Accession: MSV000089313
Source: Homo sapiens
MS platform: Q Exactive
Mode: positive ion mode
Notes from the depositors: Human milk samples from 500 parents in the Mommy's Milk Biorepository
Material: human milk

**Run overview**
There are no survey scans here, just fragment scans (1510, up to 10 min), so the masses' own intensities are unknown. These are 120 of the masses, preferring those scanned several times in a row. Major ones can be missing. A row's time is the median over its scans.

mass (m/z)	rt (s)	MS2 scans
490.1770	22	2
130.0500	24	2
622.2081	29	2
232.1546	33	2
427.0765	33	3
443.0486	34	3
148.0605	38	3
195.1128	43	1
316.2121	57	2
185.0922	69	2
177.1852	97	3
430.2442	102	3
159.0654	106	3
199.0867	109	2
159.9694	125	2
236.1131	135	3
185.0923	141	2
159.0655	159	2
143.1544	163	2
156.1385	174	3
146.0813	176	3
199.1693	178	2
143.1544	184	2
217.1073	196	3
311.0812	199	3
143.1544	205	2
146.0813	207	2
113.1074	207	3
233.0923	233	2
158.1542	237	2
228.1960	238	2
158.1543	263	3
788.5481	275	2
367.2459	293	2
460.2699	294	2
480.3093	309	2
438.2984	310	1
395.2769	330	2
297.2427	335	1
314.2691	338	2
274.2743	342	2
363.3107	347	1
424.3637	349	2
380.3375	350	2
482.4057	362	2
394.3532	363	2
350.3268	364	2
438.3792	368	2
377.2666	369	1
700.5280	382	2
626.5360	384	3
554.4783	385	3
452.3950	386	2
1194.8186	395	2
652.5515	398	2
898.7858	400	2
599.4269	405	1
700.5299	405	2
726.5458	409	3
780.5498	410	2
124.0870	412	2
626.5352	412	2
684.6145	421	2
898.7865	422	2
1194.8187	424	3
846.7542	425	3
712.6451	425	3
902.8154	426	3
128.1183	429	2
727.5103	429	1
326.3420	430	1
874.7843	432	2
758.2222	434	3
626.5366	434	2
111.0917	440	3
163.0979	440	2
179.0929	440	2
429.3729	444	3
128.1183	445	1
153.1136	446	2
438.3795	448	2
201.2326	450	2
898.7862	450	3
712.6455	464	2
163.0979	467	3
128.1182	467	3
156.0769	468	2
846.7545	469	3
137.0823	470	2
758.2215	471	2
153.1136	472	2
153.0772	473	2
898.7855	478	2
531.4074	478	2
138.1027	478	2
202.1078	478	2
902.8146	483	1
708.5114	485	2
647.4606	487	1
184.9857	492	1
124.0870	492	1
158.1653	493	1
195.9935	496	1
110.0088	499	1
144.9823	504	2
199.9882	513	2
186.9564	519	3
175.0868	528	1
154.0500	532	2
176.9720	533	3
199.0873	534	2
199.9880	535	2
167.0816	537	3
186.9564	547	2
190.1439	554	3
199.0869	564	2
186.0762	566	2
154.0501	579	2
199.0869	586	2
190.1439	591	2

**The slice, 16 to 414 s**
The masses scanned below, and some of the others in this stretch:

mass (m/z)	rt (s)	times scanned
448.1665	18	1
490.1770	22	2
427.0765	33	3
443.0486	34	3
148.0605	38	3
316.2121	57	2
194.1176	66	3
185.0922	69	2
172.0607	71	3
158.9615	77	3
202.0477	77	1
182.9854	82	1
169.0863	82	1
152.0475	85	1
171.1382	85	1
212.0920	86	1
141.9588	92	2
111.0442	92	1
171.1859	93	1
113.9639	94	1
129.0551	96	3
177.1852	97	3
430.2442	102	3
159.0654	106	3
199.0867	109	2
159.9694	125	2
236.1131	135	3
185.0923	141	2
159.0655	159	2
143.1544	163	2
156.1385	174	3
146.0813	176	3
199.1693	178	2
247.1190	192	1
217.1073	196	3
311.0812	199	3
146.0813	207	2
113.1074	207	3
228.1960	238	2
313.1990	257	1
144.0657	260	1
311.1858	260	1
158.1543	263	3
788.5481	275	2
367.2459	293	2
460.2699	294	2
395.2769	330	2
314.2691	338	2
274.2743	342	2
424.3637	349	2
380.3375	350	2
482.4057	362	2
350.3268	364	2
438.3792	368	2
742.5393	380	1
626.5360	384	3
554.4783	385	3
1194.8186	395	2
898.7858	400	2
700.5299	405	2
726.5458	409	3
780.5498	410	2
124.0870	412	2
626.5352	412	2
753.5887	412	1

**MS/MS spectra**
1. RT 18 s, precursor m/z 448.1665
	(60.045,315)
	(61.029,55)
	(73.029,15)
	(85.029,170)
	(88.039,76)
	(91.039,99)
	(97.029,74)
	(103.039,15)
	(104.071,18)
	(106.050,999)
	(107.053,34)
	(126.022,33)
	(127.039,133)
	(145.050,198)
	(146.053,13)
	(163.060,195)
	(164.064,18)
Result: Precursor ion composition C15H30NO14+; no structure assigned.
Peak formulas, by exact mass: 163.060 C6H11O5+; 145.050 C6H9O4+; 127.039 C6H7O3+; 97.029 C5H5O2+; 91.039 C3H7O3+; 85.029 C4H5O2+; 61.029 C2H5O2+

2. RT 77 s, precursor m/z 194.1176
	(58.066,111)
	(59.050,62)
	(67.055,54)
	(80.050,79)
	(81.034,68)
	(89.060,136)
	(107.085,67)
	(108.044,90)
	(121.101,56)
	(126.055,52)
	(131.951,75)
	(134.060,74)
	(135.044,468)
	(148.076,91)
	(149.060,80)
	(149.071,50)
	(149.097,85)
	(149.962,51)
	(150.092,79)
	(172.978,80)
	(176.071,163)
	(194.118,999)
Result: Best ion formula, uncertain: C11H16NO2+. (p = 0.89).
Peak formulas, by exact mass: 194.118 C11H16NO2+ (precursor); 150.092 C9H12NO+ (loss of C2H4O); 149.097 C10H13O+ (loss of CH3NO); 149.060 C9H9O2+ (loss of C2H7N); 148.076 C9H10NO+ (loss of C2H6O); 135.044 C8H7O2+ (loss of C3H9N); 134.060 C8H8NO+ (loss of C3H8O); 126.055 C6H8NO2+ (loss of C5H8); 121.101 C9H13+ (loss of C2H3NO2); 108.044 C6H6NO+ (loss of C5H10O); 107.085 C8H11+ (loss of C3H5NO2); 81.034 C5H5O+; 80.050 C5H6N+; 67.055 C5H7+; 59.050 C3H7O+; 58.066 C3H8N+
Candidates, with the chance of each: 1,3-Benzodioxolylbutanamine, CCC(N)Cc1ccc2c(c1)OCO2 as [M+H]+ 6%; isoproterenol, CC(C)NCC(O)c1ccc(O)c(O)c1 as [M+H-H2O]+ 4%; not listed 90%

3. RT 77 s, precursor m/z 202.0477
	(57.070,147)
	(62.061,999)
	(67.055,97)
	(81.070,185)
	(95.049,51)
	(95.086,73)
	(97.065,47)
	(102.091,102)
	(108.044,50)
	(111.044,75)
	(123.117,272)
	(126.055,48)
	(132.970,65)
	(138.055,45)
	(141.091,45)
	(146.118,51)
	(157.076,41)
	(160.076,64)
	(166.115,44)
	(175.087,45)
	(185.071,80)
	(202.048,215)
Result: Composition C9H9NNaO3+; not identified further. Another ion of the same compound would help confirm this.

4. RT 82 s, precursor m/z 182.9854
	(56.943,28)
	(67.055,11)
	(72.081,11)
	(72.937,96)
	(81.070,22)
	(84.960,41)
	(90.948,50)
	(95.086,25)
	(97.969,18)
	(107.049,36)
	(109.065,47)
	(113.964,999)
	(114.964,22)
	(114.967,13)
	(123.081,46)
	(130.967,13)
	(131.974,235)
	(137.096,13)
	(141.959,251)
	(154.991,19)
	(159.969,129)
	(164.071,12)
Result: Likely inorganic or metal-containing ion. (p = 0.80)

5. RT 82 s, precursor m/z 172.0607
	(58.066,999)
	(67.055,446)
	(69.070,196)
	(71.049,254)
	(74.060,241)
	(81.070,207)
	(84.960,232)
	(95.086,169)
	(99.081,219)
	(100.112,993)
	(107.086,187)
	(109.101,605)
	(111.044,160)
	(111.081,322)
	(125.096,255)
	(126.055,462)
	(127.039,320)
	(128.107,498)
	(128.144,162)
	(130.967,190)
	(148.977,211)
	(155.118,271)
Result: Best ion formula, uncertain: C7H10NO4+. Some main peaks are unassigned, so the spectrum may be mixed.

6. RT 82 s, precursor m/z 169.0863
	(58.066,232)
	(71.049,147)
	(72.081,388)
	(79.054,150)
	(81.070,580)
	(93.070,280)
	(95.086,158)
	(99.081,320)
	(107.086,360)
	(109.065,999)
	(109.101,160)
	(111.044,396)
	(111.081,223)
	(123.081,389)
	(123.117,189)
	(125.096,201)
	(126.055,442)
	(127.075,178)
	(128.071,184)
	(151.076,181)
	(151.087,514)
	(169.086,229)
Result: C9H13O3+; most likely C9H12O3 as [M+H]+. No structure assigned. (p = 0.85).
Peak formulas, by exact mass: 169.086 C9H13O3+ (precursor); 151.076 C9H11O2+ (loss of H2O); 127.075 C7H11O2+ (loss of C2H2O); 125.096 C8H13O+ (loss of CO2); 123.081 C8H11O+ (loss of CH2O2); 111.081 C7H11O+ (loss of C2H2O2); 111.044 C6H7O2+ (loss of C3H6O); 109.065 C7H9O+ (loss of C2H4O2); 107.086 C8H11+ (loss of CH2O3); 99.081 C6H11O+ (loss of C3H2O2); 95.086 C7H11+ (loss of C2H2O3); 93.070 C7H9+ (loss of C2H4O3); 81.070 C6H9+ (loss of C3H4O3); 79.054 C6H7+ (loss of C3H6O3); 71.049 C4H7O+ (loss of C5H6O2)

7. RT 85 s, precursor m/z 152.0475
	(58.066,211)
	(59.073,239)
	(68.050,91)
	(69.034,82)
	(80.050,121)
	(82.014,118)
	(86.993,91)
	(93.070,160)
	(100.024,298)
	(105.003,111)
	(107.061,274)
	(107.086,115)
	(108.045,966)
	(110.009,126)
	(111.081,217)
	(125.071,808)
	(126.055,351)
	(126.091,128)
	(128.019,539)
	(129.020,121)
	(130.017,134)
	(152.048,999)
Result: Best ion formula, uncertain: C6H11KNO+. Another ion of the same compound would help confirm this. Some main peaks are unassigned, so the spectrum may be mixed.

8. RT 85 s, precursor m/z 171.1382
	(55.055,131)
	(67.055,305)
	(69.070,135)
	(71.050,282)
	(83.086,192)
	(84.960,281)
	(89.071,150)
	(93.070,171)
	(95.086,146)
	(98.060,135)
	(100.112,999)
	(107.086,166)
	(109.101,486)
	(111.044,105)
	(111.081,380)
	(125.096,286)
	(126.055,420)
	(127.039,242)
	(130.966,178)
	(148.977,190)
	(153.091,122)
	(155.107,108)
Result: C10H19O2+; most likely C10H18O2 as [M+H]+. No structure assigned.

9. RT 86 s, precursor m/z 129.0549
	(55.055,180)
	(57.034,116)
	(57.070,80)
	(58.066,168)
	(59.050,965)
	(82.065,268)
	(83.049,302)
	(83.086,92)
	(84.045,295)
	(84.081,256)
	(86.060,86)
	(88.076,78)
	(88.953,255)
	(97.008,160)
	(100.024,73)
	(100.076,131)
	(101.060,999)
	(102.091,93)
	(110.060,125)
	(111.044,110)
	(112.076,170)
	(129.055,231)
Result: Neutral losses: H2O to 111.044, CO to 101.060, CH2O2 to 83.049, C2H2O3 to 55.055. Fragments with one fitting formula: 111.044 C6H7O2+, 101.060 C5H9O2+, 84.045 C4H6NO+, 83.049 C5H7O+, 57.034 C3H5O+. Commonly read as 84.045 (glutamate or glutamine fragment), though other structures fit.

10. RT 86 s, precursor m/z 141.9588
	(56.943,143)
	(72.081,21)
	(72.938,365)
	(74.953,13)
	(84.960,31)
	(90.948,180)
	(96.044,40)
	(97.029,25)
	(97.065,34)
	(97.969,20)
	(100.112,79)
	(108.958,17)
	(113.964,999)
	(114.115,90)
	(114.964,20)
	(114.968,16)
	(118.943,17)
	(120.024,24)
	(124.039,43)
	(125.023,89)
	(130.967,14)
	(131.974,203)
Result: Likely inorganic or metal-containing ion. (p = 0.80)

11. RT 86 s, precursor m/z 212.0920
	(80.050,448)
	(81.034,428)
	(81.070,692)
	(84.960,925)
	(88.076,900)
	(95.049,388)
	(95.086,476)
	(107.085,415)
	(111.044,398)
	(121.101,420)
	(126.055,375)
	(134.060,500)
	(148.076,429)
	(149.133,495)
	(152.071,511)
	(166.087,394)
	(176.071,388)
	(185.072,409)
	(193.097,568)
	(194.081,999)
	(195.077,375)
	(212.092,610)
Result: Neutral losses: H2O to 194.081, C2H4O2 to 152.071, CH2O2 + H2O to 148.076, C5H8O4 to 80.050. Fragments with one fitting formula: 166.087 C9H12NO2+, 152.071 C8H10NO2+, 126.055 C6H8NO2+, 111.044 C6H7O2+, 107.085 C8H11+, 95.086 C7H11+, 95.049 C6H7O+, 88.076 C4H10NO+, 81.070 C6H9+, 81.034 C5H5O+, 80.050 C5H6N+.

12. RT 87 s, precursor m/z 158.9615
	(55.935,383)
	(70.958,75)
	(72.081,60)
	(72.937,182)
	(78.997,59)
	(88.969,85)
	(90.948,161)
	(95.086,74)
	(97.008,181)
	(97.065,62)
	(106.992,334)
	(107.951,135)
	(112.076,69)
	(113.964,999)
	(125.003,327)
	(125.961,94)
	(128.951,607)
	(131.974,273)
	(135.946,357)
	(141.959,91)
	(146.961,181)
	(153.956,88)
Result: Likely salt cluster ion. (p = 0.80)

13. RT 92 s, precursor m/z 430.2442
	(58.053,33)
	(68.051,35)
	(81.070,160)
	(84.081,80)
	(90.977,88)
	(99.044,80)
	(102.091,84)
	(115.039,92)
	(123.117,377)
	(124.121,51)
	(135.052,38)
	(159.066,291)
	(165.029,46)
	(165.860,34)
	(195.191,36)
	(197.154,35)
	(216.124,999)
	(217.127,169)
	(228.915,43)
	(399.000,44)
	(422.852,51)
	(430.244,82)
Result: [M+H]+ of C21H35NO8, probably COC(=O)CCC(=O)OCCN1C(C)(C)CC(OC(=O)CCC(=O)OC)CC1(C)C. (p = 0.76). Likely class: Carboxylic acids and derivatives.
Peak formulas, by exact mass: 430.244 C21H36NO8+ (precursor); 216.124 C10H18NO4+; 159.066 C7H11O4+ (piece *CCOC(=O)CCC(=O)OC); 123.117 C9H15+; 115.039 C5H7O3+ (piece *C(=O)CCC(=O)OC); 102.091 C5H12NO+; 99.044 C5H7O2+; 84.081 C5H10N+ tetrahydropyridinium (piperidine type); 81.070 C6H9+
Candidates for C21H35NO8 [M+H]+, with the chance of each: COC(=O)CCC(=O)OCCN1C(C)(C)CC(OC(=O)CCC(=O)OC)CC1(C)C 76%; not listed 24%

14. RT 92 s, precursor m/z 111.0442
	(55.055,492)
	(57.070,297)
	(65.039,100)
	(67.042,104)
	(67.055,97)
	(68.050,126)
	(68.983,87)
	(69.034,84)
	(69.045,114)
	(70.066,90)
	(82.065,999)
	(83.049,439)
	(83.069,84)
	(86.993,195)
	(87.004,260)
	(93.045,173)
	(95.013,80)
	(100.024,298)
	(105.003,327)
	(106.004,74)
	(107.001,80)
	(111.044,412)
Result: C6H7O2+; most likely C6H6O2 as [M+H]+. No structure assigned.

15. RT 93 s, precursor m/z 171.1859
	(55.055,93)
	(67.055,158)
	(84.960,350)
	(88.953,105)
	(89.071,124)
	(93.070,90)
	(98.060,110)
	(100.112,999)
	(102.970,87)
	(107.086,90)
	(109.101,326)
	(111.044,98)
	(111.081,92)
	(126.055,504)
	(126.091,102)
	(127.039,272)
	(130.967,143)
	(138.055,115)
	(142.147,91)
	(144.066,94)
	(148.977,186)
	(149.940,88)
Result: C10H23N2+; most likely C10H22N2 as [M+H]+. No structure assigned. Some main peaks are unassigned, so the spectrum may be mixed.

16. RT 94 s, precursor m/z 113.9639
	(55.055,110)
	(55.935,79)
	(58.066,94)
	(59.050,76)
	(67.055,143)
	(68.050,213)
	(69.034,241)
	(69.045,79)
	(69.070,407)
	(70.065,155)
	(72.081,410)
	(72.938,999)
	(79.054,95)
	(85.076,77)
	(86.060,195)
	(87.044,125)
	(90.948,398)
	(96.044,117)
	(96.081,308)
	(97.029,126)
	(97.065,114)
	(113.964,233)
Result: Likely iron adduct ion: FeC2H4NO+. This scan alone may not settle the call. (p = 0.95)

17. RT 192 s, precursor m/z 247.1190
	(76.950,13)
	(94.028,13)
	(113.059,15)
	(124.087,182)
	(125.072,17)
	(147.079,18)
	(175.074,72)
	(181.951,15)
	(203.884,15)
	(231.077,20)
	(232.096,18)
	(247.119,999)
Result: Composition C12H15N4O2+; not identified further. (p = 0.97).
Peak formulas, by exact mass: 247.119 C12H15N4O2+ (precursor); 175.074 C9H9N3O+•; 124.087 C6H10N3+; 113.059 C6H9O2+; 94.028 C5H4NO+

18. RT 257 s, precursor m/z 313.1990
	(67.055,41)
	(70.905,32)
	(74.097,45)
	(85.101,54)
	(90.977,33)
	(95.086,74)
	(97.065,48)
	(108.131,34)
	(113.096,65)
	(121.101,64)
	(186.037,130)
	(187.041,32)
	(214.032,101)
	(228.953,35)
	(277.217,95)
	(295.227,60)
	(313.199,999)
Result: Fragments with one fitting formula: 121.101 C9H13+, 113.096 C7H13O+, 97.065 C6H9O+, 95.086 C7H11+, 85.101 C6H13+, 74.097 C4H12N+, 67.055 C5H7+.

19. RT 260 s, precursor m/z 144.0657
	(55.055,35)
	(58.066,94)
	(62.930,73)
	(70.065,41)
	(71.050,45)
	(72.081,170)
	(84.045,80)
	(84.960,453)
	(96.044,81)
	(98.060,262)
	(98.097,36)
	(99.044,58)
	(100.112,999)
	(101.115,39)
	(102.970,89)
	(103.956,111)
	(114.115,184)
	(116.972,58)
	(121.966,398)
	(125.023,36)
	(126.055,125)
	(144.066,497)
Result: Composition C6H10NO3+; not identified further. Another ion of the same compound would help confirm this. Some main peaks are unassigned, so the spectrum may be mixed.

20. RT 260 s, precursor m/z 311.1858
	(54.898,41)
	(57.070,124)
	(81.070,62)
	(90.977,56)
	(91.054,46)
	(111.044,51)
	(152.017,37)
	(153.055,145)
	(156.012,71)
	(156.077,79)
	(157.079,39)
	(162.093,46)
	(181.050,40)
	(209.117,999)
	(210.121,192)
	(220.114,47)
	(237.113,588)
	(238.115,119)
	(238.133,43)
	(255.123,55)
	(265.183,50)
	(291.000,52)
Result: C17H27O5+; most likely C17H26O5 as [M+H]+. No structure assigned. (p = 0.78).
Peak formulas, by exact mass: 255.123 C13H19O5+ (loss of C4H8); 237.113 C13H17O4+ (loss of C4H10O); 209.117 C12H17O3+; 153.055 C8H9O3+; 111.044 C6H7O2+; 91.054 C7H7+; 81.070 C6H9+; 57.070 C4H9+

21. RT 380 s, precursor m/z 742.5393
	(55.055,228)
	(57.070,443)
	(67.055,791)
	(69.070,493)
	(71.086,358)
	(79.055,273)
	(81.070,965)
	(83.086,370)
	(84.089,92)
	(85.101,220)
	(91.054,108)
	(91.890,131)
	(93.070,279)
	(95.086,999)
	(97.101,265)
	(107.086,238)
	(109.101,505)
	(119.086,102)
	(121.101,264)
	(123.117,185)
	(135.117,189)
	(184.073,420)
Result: C41H77NO8P+; most likely C41H76NO8P as [M+H]+. No structure assigned. (p = 0.91). Likely class: Glycerophospholipids.
Peak formulas, by exact mass: 184.073 C5H15NO4P+; 135.117 C10H15+; 123.117 C9H15+; 121.101 C9H13+; 119.086 C9H11+; 109.101 C8H13+; 107.086 C8H11+; 97.101 C7H13+; 95.086 C7H11+; 93.070 C7H9+; 91.054 C7H7+; 85.101 C6H13+; 83.086 C6H11+; 81.070 C6H9+; 79.055 C6H7+; 71.086 C5H11+; 69.070 C5H9+; 67.055 C5H7+; 57.070 C4H9+; 55.055 C4H7+

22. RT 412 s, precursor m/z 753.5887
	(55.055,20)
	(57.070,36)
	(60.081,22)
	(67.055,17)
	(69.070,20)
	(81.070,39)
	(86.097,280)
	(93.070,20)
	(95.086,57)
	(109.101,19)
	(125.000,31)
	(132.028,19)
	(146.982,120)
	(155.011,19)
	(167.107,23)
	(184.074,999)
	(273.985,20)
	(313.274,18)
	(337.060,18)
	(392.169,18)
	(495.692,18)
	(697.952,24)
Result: Composition C41H83N2NaO6P+; not identified further. (p = 0.91). Likely class: Sphingolipids.
Peak formulas, by exact mass: 146.982 C2H5NaO4P+; 95.086 C7H11+; 86.097 C5H12N+

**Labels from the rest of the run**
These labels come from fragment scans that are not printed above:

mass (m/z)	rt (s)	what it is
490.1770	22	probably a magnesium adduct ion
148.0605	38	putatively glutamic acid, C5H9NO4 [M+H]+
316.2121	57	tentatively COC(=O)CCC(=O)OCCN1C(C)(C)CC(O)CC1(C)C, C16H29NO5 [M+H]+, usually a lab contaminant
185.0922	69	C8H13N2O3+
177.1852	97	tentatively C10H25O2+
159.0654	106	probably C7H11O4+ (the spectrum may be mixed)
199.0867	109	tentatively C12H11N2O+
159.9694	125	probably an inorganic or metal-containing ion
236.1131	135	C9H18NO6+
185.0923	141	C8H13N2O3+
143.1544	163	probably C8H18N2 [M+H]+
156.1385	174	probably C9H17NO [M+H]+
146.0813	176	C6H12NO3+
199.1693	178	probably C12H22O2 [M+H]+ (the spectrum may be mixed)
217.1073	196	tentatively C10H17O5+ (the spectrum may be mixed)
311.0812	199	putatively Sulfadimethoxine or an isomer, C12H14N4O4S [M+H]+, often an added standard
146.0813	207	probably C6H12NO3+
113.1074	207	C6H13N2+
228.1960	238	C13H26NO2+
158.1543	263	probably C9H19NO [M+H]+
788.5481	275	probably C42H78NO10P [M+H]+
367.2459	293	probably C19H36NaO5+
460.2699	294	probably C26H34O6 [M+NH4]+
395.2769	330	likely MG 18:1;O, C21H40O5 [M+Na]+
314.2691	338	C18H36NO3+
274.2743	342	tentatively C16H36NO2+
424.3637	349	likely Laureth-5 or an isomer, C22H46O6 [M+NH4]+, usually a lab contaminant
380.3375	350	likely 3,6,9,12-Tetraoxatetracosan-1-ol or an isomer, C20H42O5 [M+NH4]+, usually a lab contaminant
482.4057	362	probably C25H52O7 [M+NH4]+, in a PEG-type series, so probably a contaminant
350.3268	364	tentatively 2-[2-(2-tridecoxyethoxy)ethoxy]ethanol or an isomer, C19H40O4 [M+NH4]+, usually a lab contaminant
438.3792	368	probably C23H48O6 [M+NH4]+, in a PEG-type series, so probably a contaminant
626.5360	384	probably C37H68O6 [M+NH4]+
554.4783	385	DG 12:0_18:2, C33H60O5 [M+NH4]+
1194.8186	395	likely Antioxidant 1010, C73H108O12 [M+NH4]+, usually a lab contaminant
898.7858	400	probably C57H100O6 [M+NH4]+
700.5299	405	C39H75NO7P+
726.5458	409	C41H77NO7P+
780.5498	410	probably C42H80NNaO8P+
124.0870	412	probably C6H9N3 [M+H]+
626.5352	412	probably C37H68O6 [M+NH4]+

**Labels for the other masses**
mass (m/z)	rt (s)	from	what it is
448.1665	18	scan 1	C15H30NO14+
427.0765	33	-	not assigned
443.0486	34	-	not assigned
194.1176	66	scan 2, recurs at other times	tentatively C11H16NO2+ (perhaps background, or a peak's tail)
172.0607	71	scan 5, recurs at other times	tentatively C7H10NO4+ (the spectrum may be mixed) (perhaps background, or a peak's tail)
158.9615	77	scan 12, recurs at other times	probably a salt cluster ion (perhaps background, or a peak's tail)
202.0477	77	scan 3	probably C9H9NNaO3+
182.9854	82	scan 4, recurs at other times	probably an inorganic or metal-containing ion (perhaps background, or a peak's tail)
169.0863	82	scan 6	probably C9H12O3 [M+H]+
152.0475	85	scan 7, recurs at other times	tentatively C6H11KNO+ (the spectrum may be mixed) (perhaps background, or a peak's tail)
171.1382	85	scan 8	probably C10H18O2 [M+H]+
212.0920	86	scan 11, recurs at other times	not assigned (perhaps background, or a peak's tail)
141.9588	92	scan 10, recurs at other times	probably an inorganic or metal-containing ion (perhaps background, or a peak's tail)
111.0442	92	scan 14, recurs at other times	probably C6H6O2 [M+H]+ (perhaps background, or a peak's tail)
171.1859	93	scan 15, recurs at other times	probably C10H22N2 [M+H]+ (the spectrum may be mixed) (perhaps background, or a peak's tail)
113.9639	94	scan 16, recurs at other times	probably an iron adduct ion (perhaps background, or a peak's tail)
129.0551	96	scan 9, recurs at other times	not assigned (perhaps background, or a peak's tail)
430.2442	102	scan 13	likely COC(=O)CCC(=O)OCCN1C(C)(C)CC(OC(=O)CCC(=O)OC)CC1(C)C, C21H35NO8 [M+H]+, usually a lab contaminant
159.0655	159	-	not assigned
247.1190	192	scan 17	C12H15N4O2+
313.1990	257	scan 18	not assigned
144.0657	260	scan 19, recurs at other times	probably C6H10NO3+ (the spectrum may be mixed) (perhaps background, or a peak's tail)
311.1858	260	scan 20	probably C17H26O5 [M+H]+
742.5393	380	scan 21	probably C41H76NO8P [M+H]+
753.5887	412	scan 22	C41H83N2NaO6P+